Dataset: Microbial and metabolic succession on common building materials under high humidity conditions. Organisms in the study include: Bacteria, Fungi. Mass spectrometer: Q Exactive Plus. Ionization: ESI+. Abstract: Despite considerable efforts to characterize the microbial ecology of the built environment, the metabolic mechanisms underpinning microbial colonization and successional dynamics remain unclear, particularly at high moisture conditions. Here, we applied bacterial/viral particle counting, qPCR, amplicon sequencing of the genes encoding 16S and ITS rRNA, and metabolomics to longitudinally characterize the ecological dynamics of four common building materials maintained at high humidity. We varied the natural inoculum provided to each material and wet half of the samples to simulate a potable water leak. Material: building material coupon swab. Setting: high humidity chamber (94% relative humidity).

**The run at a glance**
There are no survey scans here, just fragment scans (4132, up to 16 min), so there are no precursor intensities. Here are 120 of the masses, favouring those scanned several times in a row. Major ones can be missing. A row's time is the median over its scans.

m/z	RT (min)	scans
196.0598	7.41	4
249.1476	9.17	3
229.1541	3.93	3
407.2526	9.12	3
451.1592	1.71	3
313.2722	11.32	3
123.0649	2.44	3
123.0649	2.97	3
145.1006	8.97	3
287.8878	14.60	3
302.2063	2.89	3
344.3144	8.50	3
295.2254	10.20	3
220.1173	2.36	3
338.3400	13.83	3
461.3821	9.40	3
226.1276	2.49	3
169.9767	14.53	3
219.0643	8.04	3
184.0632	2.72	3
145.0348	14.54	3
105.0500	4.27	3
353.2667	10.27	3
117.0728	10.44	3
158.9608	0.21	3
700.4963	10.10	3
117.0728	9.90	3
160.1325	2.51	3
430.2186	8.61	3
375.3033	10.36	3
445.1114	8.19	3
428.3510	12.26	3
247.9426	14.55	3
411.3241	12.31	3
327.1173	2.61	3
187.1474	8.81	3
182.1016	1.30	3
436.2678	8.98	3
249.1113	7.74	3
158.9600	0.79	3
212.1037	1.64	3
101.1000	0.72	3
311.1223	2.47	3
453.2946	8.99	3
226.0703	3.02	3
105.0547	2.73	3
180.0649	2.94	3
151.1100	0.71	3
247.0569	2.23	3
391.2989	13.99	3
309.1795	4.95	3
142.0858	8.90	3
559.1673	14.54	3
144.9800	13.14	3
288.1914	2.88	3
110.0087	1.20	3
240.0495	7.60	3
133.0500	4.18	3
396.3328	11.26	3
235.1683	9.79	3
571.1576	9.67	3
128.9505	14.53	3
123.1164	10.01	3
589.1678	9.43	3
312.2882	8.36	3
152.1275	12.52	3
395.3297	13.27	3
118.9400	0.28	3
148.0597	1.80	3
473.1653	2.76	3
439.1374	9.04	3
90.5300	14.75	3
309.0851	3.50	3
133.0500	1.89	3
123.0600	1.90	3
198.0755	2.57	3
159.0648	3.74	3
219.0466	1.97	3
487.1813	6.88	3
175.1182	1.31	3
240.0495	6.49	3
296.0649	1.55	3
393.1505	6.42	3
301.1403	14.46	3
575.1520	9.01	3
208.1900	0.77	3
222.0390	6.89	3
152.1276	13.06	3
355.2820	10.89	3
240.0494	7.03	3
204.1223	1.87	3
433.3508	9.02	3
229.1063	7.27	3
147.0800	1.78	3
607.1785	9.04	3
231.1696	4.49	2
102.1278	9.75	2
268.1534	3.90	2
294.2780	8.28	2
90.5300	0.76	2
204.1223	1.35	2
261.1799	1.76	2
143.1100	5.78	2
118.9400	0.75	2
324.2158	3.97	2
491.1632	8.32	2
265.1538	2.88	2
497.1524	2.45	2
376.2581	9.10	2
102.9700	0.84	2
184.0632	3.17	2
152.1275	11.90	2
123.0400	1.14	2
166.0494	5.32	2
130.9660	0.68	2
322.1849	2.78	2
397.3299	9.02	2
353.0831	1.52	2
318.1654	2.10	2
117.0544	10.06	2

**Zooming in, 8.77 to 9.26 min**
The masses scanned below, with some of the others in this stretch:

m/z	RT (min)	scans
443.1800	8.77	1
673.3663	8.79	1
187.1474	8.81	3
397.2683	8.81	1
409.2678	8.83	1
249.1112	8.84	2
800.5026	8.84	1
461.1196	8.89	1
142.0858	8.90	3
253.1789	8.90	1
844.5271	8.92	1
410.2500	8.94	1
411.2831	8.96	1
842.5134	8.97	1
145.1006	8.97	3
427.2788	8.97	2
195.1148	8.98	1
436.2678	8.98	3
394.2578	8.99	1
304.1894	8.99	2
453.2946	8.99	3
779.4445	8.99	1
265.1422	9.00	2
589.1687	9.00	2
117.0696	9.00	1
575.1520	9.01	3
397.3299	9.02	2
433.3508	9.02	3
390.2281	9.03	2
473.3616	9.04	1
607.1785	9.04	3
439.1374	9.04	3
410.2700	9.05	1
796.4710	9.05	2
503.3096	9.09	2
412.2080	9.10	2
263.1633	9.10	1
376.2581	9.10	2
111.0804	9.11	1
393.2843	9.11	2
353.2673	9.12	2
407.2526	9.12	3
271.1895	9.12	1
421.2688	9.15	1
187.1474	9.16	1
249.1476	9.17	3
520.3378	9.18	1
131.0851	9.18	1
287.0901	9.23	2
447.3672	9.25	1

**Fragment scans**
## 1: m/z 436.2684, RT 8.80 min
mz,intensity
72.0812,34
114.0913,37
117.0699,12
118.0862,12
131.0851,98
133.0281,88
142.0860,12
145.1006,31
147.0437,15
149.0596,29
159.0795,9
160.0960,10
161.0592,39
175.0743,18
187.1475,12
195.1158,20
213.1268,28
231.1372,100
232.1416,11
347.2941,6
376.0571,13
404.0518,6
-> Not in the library, but it fragments like Berkedrimane B (CC(=O)NC(C(=O)OC1CCC(C)(C)C2CC=C3C(=O)OCC3(O)C12C)C(C)C) offset by +28.0313 = +C2H4. (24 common, 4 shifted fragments) Ion C24H38NO6+, neutral C24H37NO6. The formula is firmer than the structure.
Peak formulas, by exact mass:
231.1372 C15H19O2+
213.1268 C15H17O+
195.1158 C15H15+
187.1475 C14H19+
175.0743 C11H11O2+
161.0592 C10H9O2+
160.0960 C7H14NO3+
159.0795 C11H11O+
149.0596 C9H9O2+
147.0437 C9H7O2+
145.1006 C11H13+
142.0860 C7H12NO2+
133.0281 C8H5O2+
131.0851 C10H11+
118.0862 C5H12NO2+
117.0699 C9H9+
114.0913 C6H12NO+
72.0812 C4H10N+

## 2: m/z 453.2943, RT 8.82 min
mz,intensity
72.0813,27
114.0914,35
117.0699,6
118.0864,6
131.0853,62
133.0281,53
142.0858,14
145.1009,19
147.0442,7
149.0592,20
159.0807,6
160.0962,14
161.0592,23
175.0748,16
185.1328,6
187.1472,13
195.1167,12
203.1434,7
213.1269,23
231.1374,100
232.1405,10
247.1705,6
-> Best ion formula, uncertain: C24H41N2O6+. Another ion of the same compound would help confirm this. (p = 0.86).
Peak formulas, by exact mass:
231.1374 C15H19O2+
213.1269 C15H17O+
203.1434 C14H19O+
195.1167 C15H15+
187.1472 C14H19+
185.1328 C14H17+
175.0748 C11H11O2+
161.0592 C10H9O2+
160.0962 C7H14NO3+
159.0807 C11H11O+
149.0592 C9H9O2+
147.0442 C9H7O2+
145.1009 C11H13+
142.0858 C7H12NO2+
133.0281 C8H5O2+
131.0853 C10H11+
118.0864 C5H12NO2+
117.0699 C9H9+
114.0914 C6H12NO+
72.0813 C4H10N+

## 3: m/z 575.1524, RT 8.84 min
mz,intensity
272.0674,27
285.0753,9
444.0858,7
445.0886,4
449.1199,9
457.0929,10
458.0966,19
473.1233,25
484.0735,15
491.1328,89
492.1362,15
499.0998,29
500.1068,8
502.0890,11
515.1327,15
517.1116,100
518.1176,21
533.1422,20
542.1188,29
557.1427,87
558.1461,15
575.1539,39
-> Ion C31H27O11+, likely [M+H]+ of C31H26O11; structure open. (p = 0.98). Likely class: Naphthopyrans.
Candidates for C31H26O11 [M+H]+, with the chance of each:
COc1cc(OC)c2c(O)c3c(c(-c4c(O)cc5cc(O)c6c(=O)cc(C)oc6c5c4OC)c2c1)OC(C)(O)CC3=O: 0.06
Aurasperone F, COc1cc(OC)c2c(O)c3c(=O)cc(C)oc3c(-c3c(O)cc4cc5c(c(O)c4c3OC)C(=O)CC(C)(O)O5)c2c1: 0.05
something else: 0.89
Peak formulas, by exact mass:
575.1539 precursor
557.1427 C31H25O10+ (loss of H2O)
542.1188 C30H22O10+•
533.1422 C29H25O10+ (loss of C2H2O)
517.1116 C28H21O10+ (loss of C3H6O)
515.1327 C29H23O9+ (loss of C2H4O2)
502.0890 C27H18O10+•
499.0998 C28H19O9+ (loss of C3H8O2)
491.1328 C27H23O9+ (loss of C4H4O2)
473.1233 C27H21O8+
457.0929 C26H17O8+
285.0753 C16H13O5+
272.0674 C15H12O5+•

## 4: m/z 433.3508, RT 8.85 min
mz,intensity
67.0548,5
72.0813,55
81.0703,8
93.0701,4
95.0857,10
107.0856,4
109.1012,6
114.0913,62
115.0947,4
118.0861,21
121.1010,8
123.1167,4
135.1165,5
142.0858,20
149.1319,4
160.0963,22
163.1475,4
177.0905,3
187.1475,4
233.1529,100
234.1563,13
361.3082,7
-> Best ion formula, uncertain: C24H49O6+. This scan alone may not settle the call. Much of the strong signal is not assigned to this ion.

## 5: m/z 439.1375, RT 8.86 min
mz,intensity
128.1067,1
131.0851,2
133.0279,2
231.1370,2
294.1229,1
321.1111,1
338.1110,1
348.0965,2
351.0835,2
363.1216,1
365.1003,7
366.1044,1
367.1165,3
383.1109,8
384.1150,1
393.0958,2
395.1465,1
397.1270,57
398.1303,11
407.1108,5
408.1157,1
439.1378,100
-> Ion formula C24H23O8+; adduct and structure open. (p = 1.00).
Peak formulas, by exact mass:
439.1378 precursor
407.1108 C23H19O7+ (loss of CH4O)
397.1270 C22H21O7+ (loss of C2H2O)
383.1109 C21H19O7+ (loss of C3H4O)
367.1165 C21H19O6+ (loss of C3H4O2)
365.1003 C21H17O6+ (loss of C3H6O2)

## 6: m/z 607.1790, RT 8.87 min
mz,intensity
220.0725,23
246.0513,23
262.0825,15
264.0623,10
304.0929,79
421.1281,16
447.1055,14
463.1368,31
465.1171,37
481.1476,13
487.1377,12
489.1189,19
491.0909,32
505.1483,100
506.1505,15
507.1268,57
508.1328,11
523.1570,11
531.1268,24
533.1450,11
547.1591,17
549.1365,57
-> Ion formula C32H31O12+; adduct and structure open. (p = 0.98). Likely class: Naphthopyrans.
Peak formulas, by exact mass:
549.1365 C29H25O11+ (loss of C3H6O)
547.1591 C30H27O10+ (loss of C2H4O2)
533.1450 C29H25O10+ (loss of C3H6O2)
531.1268 C29H23O10+ (loss of C3H8O2)
523.1570 C28H27O10+ (loss of C4H4O2)
507.1268 C27H23O10+
505.1483 C28H25O9+
489.1189 C27H21O9+
487.1377 C28H23O8+
481.1476 C26H25O9+
465.1171 C25H21O9+
463.1368 C26H23O8+
447.1055 C25H19O8+
421.1281 C24H21O7+
304.0929 C16H16O6+•
262.0825 C14H14O5+•
246.0513 C13H10O5+•
220.0725 C12H12O4+•

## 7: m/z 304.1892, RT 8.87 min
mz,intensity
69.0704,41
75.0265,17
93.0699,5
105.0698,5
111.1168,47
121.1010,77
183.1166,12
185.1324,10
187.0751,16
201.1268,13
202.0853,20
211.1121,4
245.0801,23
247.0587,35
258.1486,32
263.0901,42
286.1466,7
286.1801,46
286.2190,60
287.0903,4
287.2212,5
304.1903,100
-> Ion formula C18H26NO3+; adduct and structure open. (p = 0.95).
Peak formulas, by exact mass:
304.1903 precursor
286.1801 C18H24NO2+ (loss of H2O)
258.1486 C16H20NO2+ (loss of C2H6O)
211.1121 C15H15O+
202.0853 C12H12NO2+
201.1268 C14H17O+
187.0751 C12H11O2+
185.1324 C14H17+
183.1166 C14H15+
121.1010 C9H13+
111.1168 C8H15+
105.0698 C8H9+
93.0699 C7H9+
69.0704 C5H9+

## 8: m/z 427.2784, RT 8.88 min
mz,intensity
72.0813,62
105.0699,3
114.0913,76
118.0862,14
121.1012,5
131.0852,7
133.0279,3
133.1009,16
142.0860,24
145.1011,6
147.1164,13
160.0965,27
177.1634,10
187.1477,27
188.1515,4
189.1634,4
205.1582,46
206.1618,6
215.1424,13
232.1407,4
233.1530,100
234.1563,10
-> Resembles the [M+NH4]+ spectrum of Purpuride (CC(=O)NC(C(=O)OC1CCC(C)(C)C2CCC3=C(COC3=O)C12C)C(C)C, m/z 409.2697); the precursor differs by +H2O. 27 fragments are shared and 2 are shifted. That gives C22H39N2O6+. The link is tentative.
Peak formulas, by exact mass:
233.1530 C15H21O2+
215.1424 C15H19O+
205.1582 C14H21O+
189.1634 C14H21+
187.1477 C14H19+
160.0965 C7H14NO3+
147.1164 C11H15+
145.1011 C11H13+
142.0860 C7H12NO2+
133.1009 C10H13+
131.0852 C10H11+
121.1012 C9H13+
118.0862 C5H12NO2+
114.0913 C6H12NO+
105.0699 C8H9+
72.0813 C4H10N+

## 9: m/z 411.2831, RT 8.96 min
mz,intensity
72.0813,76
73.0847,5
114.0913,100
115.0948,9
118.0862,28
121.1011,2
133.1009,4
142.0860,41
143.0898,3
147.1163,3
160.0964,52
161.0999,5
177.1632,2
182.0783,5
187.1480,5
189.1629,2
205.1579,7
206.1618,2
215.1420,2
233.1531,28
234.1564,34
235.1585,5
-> Ion C22H39N2O5+, likely [M+NH4]+ of C22H35NO5; structure open. (p = 0.84).
Candidates for C22H35NO5 [M+NH4]+, with the chance of each:
CC(=O)NC(C(=O)OC1CCC(C)(C)C2CCC3C(=O)OCC3C12C)C(C)C (in silico): 0.18
something else: 0.82
Peak formulas, by exact mass:
233.1531 C15H21O2+
205.1579 C14H21O+
187.1480 C14H19+
160.0964 C7H14NO3+
142.0860 C7H12NO2+
118.0862 C5H12NO2+
114.0913 C6H12NO+
72.0813 C4H10N+

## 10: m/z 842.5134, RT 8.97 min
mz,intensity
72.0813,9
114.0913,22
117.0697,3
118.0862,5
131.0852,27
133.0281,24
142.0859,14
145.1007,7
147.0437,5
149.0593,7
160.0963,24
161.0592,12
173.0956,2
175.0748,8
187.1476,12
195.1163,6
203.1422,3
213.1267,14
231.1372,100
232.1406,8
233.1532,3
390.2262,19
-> Low-mass fragments fit 145.1007 C11H13+, 131.0852 C10H11+, 118.0862 C5H12NO2+, 114.0913 C6H12NO+, 72.0813 C4H10N+.

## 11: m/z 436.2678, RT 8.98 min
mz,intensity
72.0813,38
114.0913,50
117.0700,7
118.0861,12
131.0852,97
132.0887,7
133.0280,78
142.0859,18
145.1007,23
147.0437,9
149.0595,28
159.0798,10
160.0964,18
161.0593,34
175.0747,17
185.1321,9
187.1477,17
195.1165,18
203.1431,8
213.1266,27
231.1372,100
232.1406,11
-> Level 3: related to the [M+H]+ ion of Berkedrimane B, CC(=O)NC(C(=O)OC1CCC(C)(C)C2CC=C3C(=O)OCC3(O)C12C)C(C)C, with +C2H4 (+28.0313 Da). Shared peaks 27, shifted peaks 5. Formula C24H37NO6, [M+H]+. The formula is firmer than the structure.
Peak formulas, by exact mass:
231.1372 C15H19O2+
213.1266 C15H17O+
203.1431 C14H19O+
195.1165 C15H15+
187.1477 C14H19+
185.1321 C14H17+
175.0747 C11H11O2+
161.0593 C10H9O2+
160.0964 C7H14NO3+
159.0798 C11H11O+
149.0595 C9H9O2+
147.0437 C9H7O2+
145.1007 C11H13+
142.0859 C7H12NO2+
133.0280 C8H5O2+
131.0852 C10H11+
118.0861 C5H12NO2+
117.0700 C9H9+
114.0913 C6H12NO+
72.0813 C4H10N+

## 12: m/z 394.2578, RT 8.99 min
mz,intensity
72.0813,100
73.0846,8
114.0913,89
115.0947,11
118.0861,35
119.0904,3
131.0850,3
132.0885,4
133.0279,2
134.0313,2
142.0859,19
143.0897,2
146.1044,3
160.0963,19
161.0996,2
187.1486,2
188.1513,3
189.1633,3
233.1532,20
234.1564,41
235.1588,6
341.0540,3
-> Elutes with scan 9, and together they fit one molecule, C22H35NO5, as [M+NH4]+ there and [M+H]+ here. That would make the ion C22H36NO5+.
Candidates for C22H35NO5 [M+H]+, with the chance of each:
CC(=O)NC(C(=O)OC1CCC(C)(C)C2CCC3C(=O)OCC3C12C)C(C)C (in silico): 0.11
something else: 0.89
Peak formulas, by exact mass:
233.1532 C15H21O2+
160.0963 C7H14NO3+
142.0859 C7H12NO2+
118.0861 C5H12NO2+
114.0913 C6H12NO+
72.0813 C4H10N+

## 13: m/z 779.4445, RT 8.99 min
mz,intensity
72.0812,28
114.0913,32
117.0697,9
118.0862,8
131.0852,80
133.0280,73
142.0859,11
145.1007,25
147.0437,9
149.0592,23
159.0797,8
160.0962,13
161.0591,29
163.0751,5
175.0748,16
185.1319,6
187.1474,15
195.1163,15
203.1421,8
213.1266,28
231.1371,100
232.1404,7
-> Best ion formula, uncertain: C44H63N2O10+. Another ion of the same compound would help confirm this. (p = 0.66).
Peak formulas, by exact mass:
231.1371 C15H19O2+
213.1266 C15H17O+
203.1421 C14H19O+
195.1163 C15H15+
187.1474 C14H19+
185.1319 C14H17+
175.0748 C11H11O2+
163.0751 C10H11O2+
161.0591 C10H9O2+
160.0962 C7H14NO3+
159.0797 C11H11O+
149.0592 C9H9O2+
147.0437 C9H7O2+
145.1007 C11H13+
142.0859 C7H12NO2+
133.0280 C8H5O2+
131.0852 C10H11+
118.0862 C5H12NO2+
117.0697 C9H9+
114.0913 C6H12NO+
72.0812 C4H10N+

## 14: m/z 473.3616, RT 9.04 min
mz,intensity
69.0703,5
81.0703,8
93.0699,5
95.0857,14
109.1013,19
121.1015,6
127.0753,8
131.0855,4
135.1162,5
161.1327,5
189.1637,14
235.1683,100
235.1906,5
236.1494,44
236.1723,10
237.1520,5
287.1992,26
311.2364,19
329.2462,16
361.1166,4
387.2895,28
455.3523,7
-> Ion C30H49O4+, likely [M+H]+ of C30H48O4; structure open. (p = 0.74).
Peak formulas, by exact mass:
455.3523 C30H47O3+ (loss of H2O)
387.2895 C25H39O3+ (loss of C5H10O)
329.2462 C22H33O2+
311.2364 C22H31O+
287.1992 C19H27O2+
235.1906 C12H27O4+
235.1683 C15H23O2+
189.1637 C14H21+
161.1327 C12H17+
135.1162 C10H15+
131.0855 C10H11+
127.0753 C7H11O2+
121.1015 C9H13+
109.1013 C8H13+
95.0857 C7H11+
93.0699 C7H9+
81.0703 C6H9+
69.0703 C5H9+

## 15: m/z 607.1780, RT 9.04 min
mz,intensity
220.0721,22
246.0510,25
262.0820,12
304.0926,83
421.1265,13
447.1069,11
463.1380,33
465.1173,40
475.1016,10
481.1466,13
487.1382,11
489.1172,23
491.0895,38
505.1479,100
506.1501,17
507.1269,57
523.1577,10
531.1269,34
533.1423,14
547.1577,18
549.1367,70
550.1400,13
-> Ion formula C32H31O12+; adduct and structure open. (p = 0.98).
Peak formulas, by exact mass:
549.1367 C29H25O11+ (loss of C3H6O)
547.1577 C30H27O10+ (loss of C2H4O2)
533.1423 C29H25O10+ (loss of C3H6O2)
531.1269 C29H23O10+ (loss of C3H8O2)
523.1577 C28H27O10+ (loss of C4H4O2)
507.1269 C27H23O10+
505.1479 C28H25O9+
489.1172 C27H21O9+
487.1382 C28H23O8+
475.1016 C26H19O9+
465.1173 C25H21O9+
463.1380 C26H23O8+
447.1069 C25H19O8+
421.1265 C24H21O7+
304.0926 C16H16O6+•
246.0510 C13H10O5+•
220.0721 C12H12O4+•

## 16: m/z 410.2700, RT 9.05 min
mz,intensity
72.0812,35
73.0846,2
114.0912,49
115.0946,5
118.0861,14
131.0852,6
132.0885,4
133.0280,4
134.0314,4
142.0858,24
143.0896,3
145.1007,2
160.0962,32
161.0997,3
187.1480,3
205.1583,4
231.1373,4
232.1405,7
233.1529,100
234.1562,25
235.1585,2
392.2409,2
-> Low-mass fragments fit 131.0852 C10H11+, 118.0861 C5H12NO2+, 114.0912 C6H12NO+, 72.0812 C4H10N+. Candidate ion formulas, none certain: C23H40NO3S+, score 0.48.

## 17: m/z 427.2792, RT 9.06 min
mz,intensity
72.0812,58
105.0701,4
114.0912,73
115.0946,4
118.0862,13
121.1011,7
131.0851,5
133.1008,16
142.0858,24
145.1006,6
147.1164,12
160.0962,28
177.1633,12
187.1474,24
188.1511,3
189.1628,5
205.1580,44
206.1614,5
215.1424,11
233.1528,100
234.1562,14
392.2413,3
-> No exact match. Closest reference: Purpuride, CC(=O)NC(C(=O)OC1CCC(C)(C)C2CCC3=C(COC3=O)C12C)C(C)C ([M+NH4]+ 409.2697), shifted by +18.0106 (+H2O). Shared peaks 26, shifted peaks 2. That gives C22H39N2O6+. The link is tentative.
Peak formulas, by exact mass:
392.2413 C22H34NO5+ (loss of H2O + NH3)
233.1528 C15H21O2+
215.1424 C15H19O+
205.1580 C14H21O+
189.1628 C14H21+
187.1474 C14H19+
160.0962 C7H14NO3+
147.1164 C11H15+
145.1006 C11H13+
142.0858 C7H12NO2+
133.1008 C10H13+
131.0851 C10H11+
121.1011 C9H13+
118.0862 C5H12NO2+
114.0912 C6H12NO+
105.0701 C8H9+
72.0812 C4H10N+

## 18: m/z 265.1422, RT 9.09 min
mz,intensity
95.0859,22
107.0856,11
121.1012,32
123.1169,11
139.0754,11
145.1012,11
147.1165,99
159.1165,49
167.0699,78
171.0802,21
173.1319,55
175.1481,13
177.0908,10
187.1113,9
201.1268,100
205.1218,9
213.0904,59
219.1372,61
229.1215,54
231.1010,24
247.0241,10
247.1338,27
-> Ion formula C15H21O4+; adduct and structure open. (p = 1.00).
Peak formulas, by exact mass:
247.1338 C15H19O3+ (loss of H2O)
231.1010 C14H15O3+
229.1215 C15H17O2+ (loss of 2 H2O)
219.1372 C14H19O2+ (loss of CH2O2)
213.0904 C14H13O2+
205.1218 C13H17O2+ (loss of C2H4O2)
201.1268 C14H17O+ (loss of CH2O2 + H2O)
187.1113 C13H15O+ (loss of C2H6O3)
177.0908 C11H13O2+ (loss of C4H8O2)
175.1481 C13H19+ (loss of C2H2O4)
173.1319 C13H17+ (loss of C2H4O4)
171.0802 C12H11O+
167.0699 C9H11O3+ (loss of C6H10O)
159.1165 C12H15+
147.1165 C11H15+
145.1012 C11H13+
139.0754 C8H11O2+
123.1169 C9H15+
121.1012 C9H13+
107.0856 C8H11+
95.0859 C7H11+

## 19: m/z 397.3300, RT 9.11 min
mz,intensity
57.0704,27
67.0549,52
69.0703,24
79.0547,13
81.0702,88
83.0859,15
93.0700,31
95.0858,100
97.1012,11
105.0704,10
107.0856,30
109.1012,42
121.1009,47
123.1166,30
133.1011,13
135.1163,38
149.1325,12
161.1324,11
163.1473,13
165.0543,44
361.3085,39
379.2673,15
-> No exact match. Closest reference: FA 20:2 ([M+H]+ 309.2788), shifted by +88.0524 (+C4H8O2). 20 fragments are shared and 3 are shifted. Ion C24H45O4+, neutral C24H44O4. The formula is firmer than the structure.
Peak formulas, by exact mass:
361.3085 C24H41O2+ (loss of 2 H2O)
163.1473 C12H19+
161.1324 C12H17+
149.1325 C11H17+
135.1163 C10H15+
133.1011 C10H13+
123.1166 C9H15+
121.1009 C9H13+
109.1012 C8H13+
107.0856 C8H11+
105.0704 C8H9+
97.1012 C7H13+
95.0858 C7H11+
93.0700 C7H9+
83.0859 C6H11+
81.0702 C6H9+
79.0547 C6H7+
67.0549 C5H7+

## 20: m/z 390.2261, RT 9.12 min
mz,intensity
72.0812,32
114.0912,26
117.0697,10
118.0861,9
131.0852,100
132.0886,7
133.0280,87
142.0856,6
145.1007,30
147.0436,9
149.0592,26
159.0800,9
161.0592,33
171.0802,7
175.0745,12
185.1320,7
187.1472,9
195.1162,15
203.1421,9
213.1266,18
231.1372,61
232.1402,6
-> Ion formula C22H32NO5+; adduct and structure open. (p = 1.00).
Peak formulas, by exact mass:
231.1372 C15H19O2+
213.1266 C15H17O+
203.1421 C14H19O+
195.1162 C15H15+
187.1472 C14H19+
185.1320 C14H17+
175.0745 C11H11O2+
171.0802 C12H11O+
161.0592 C10H9O2+
159.0800 C11H11O+
149.0592 C9H9O2+
147.0436 C9H7O2+
145.1007 C11H13+
142.0856 C7H12NO2+
133.0280 C8H5O2+
131.0852 C10H11+
118.0861 C5H12NO2+
117.0697 C9H9+
114.0912 C6H12NO+
72.0812 C4H10N+

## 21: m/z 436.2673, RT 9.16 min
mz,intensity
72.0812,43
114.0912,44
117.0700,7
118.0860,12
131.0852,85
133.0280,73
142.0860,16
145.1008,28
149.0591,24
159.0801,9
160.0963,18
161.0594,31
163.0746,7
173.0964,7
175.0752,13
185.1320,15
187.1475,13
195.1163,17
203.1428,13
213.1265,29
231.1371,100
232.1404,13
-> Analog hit: Berkedrimane B | CC(=O)NC(C(=O)OC1CCC(C)(C)C2CC=C3C(=O)OCC3(O)C12C)C(C)C | [M+H]+ | delta +28.0313 | +C2H4. (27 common, 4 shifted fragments) Likely C24H37NO6, observed as [M+H]+. The scaffold is a hypothesis.
Peak formulas, by exact mass:
231.1371 C15H19O2+
213.1265 C15H17O+
203.1428 C14H19O+
195.1163 C15H15+
187.1475 C14H19+
185.1320 C14H17+
175.0752 C11H11O2+
173.0964 C12H13O+
163.0746 C10H11O2+
161.0594 C10H9O2+
160.0963 C7H14NO3+
159.0801 C11H11O+
149.0591 C9H9O2+
145.1008 C11H13+
142.0860 C7H12NO2+
133.0280 C8H5O2+
131.0852 C10H11+
118.0860 C5H12NO2+
117.0700 C9H9+
114.0912 C6H12NO+
72.0812 C4H10N+

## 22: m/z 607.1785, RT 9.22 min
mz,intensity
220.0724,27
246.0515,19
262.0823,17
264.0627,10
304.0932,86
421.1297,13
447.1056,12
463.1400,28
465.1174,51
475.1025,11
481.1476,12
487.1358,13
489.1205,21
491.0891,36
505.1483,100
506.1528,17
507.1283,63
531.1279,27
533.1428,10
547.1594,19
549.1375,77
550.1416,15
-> Ion formula C32H31O12+; adduct and structure open. (p = 0.98).
Peak formulas, by exact mass:
549.1375 C29H25O11+ (loss of C3H6O)
547.1594 C30H27O10+ (loss of C2H4O2)
533.1428 C29H25O10+ (loss of C3H6O2)
531.1279 C29H23O10+ (loss of C3H8O2)
507.1283 C27H23O10+
505.1483 C28H25O9+
481.1476 C26H25O9+
475.1025 C26H19O9+
465.1174 C25H21O9+
463.1400 C26H23O8+
447.1056 C25H19O8+
421.1297 C24H21O7+
304.0932 C16H16O6+•
262.0823 C14H14O5+•
246.0515 C13H10O5+•
220.0724 C12H12O4+•

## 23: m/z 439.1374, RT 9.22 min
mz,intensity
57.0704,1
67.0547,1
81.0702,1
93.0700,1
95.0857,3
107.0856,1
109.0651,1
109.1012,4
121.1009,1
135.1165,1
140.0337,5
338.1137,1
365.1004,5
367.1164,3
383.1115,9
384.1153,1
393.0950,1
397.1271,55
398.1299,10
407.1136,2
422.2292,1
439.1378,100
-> Ion C24H23O8+, likely [M+H]+ of C24H22O8; structure open. (p = 0.97).
Peak formulas, by exact mass:
439.1378 precursor
407.1136 C23H19O7+ (loss of CH4O)
397.1271 C22H21O7+ (loss of C2H2O)
383.1115 C21H19O7+ (loss of C3H4O)
367.1164 C21H19O6+ (loss of C3H4O2)
365.1004 C21H17O6+ (loss of C3H6O2)
109.1012 C8H13+
95.0857 C7H11+

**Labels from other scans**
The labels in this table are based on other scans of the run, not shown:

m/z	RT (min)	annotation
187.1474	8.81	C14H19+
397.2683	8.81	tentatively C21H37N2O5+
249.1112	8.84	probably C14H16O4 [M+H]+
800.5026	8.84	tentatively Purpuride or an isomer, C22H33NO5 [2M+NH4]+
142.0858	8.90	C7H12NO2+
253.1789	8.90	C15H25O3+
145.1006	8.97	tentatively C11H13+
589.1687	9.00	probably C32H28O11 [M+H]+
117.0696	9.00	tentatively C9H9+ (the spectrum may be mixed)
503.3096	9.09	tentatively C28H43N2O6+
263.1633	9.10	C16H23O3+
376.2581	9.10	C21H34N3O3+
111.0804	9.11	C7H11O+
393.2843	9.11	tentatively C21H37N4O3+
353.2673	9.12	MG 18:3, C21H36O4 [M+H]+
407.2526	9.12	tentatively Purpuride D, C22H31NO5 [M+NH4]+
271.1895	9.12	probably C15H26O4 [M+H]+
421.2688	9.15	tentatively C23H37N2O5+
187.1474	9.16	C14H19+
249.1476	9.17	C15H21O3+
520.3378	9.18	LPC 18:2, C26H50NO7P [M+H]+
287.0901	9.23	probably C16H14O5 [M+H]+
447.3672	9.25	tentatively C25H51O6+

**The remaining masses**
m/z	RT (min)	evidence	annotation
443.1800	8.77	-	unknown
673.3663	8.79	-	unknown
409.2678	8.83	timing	probably [M+NH4]+ of the molecule that gives 800.5026 (tentatively Purpuride or an isomer)
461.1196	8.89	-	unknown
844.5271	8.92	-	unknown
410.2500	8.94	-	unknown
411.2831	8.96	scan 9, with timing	probably [M+NH4]+ of the molecule that gives 394.2578 (C22H35NO5)
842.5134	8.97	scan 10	unknown
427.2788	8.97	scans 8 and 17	C22H39N2O6+
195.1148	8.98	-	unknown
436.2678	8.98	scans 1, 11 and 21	probably C24H37NO6 [M+H]+
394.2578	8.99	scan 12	probably C22H35NO5 [M+H]+
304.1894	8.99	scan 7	C18H26NO3+
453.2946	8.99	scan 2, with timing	probably [M+NH4]+ of the molecule that gives 436.2678 (C24H37NO6)
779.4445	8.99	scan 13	tentatively C44H63N2O10+
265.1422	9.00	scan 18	C15H21O4+
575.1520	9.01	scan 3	probably C31H26O11 [M+H]+
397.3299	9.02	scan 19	probably C24H44O4 [M+H]+
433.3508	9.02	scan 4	tentatively C24H49O6+ (the spectrum may be mixed)
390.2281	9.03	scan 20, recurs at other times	C22H32NO5+ (perhaps background, or a peak's tail)
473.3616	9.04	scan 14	probably C30H48O4 [M+H]+
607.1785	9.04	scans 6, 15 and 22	C32H31O12+
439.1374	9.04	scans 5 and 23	probably C24H22O8 [M+H]+
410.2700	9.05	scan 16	unknown
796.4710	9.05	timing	probably [2M+NH4]+ of the molecule that gives 407.2526 (tentatively Purpuride D)
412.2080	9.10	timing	probably [M+Na]+ of the molecule that gives 407.2526 (tentatively Purpuride D)
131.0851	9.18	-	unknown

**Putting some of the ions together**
- At 8.84 min, 2 masses probably come from one molecule, tentatively Purpuride or an isomer (C22H33NO5): 800.5026 [2M+NH4]+ and 409.2678 [M+NH4]+.
- At 8.98 min, 2 masses probably come from one molecule, C24H37NO6: 436.2678 [M+H]+ and 453.2946 [M+NH4]+.
- At 8.99 min, 2 masses probably come from one molecule, C22H35NO5: 394.2578 [M+H]+ and 411.2831 [M+NH4]+.
- At 9.12 min, 3 masses probably come from one molecule, tentatively Purpuride D (C22H31NO5): 407.2526 [M+NH4]+, 412.2080 [M+Na]+ and 796.4710 [2M+NH4]+.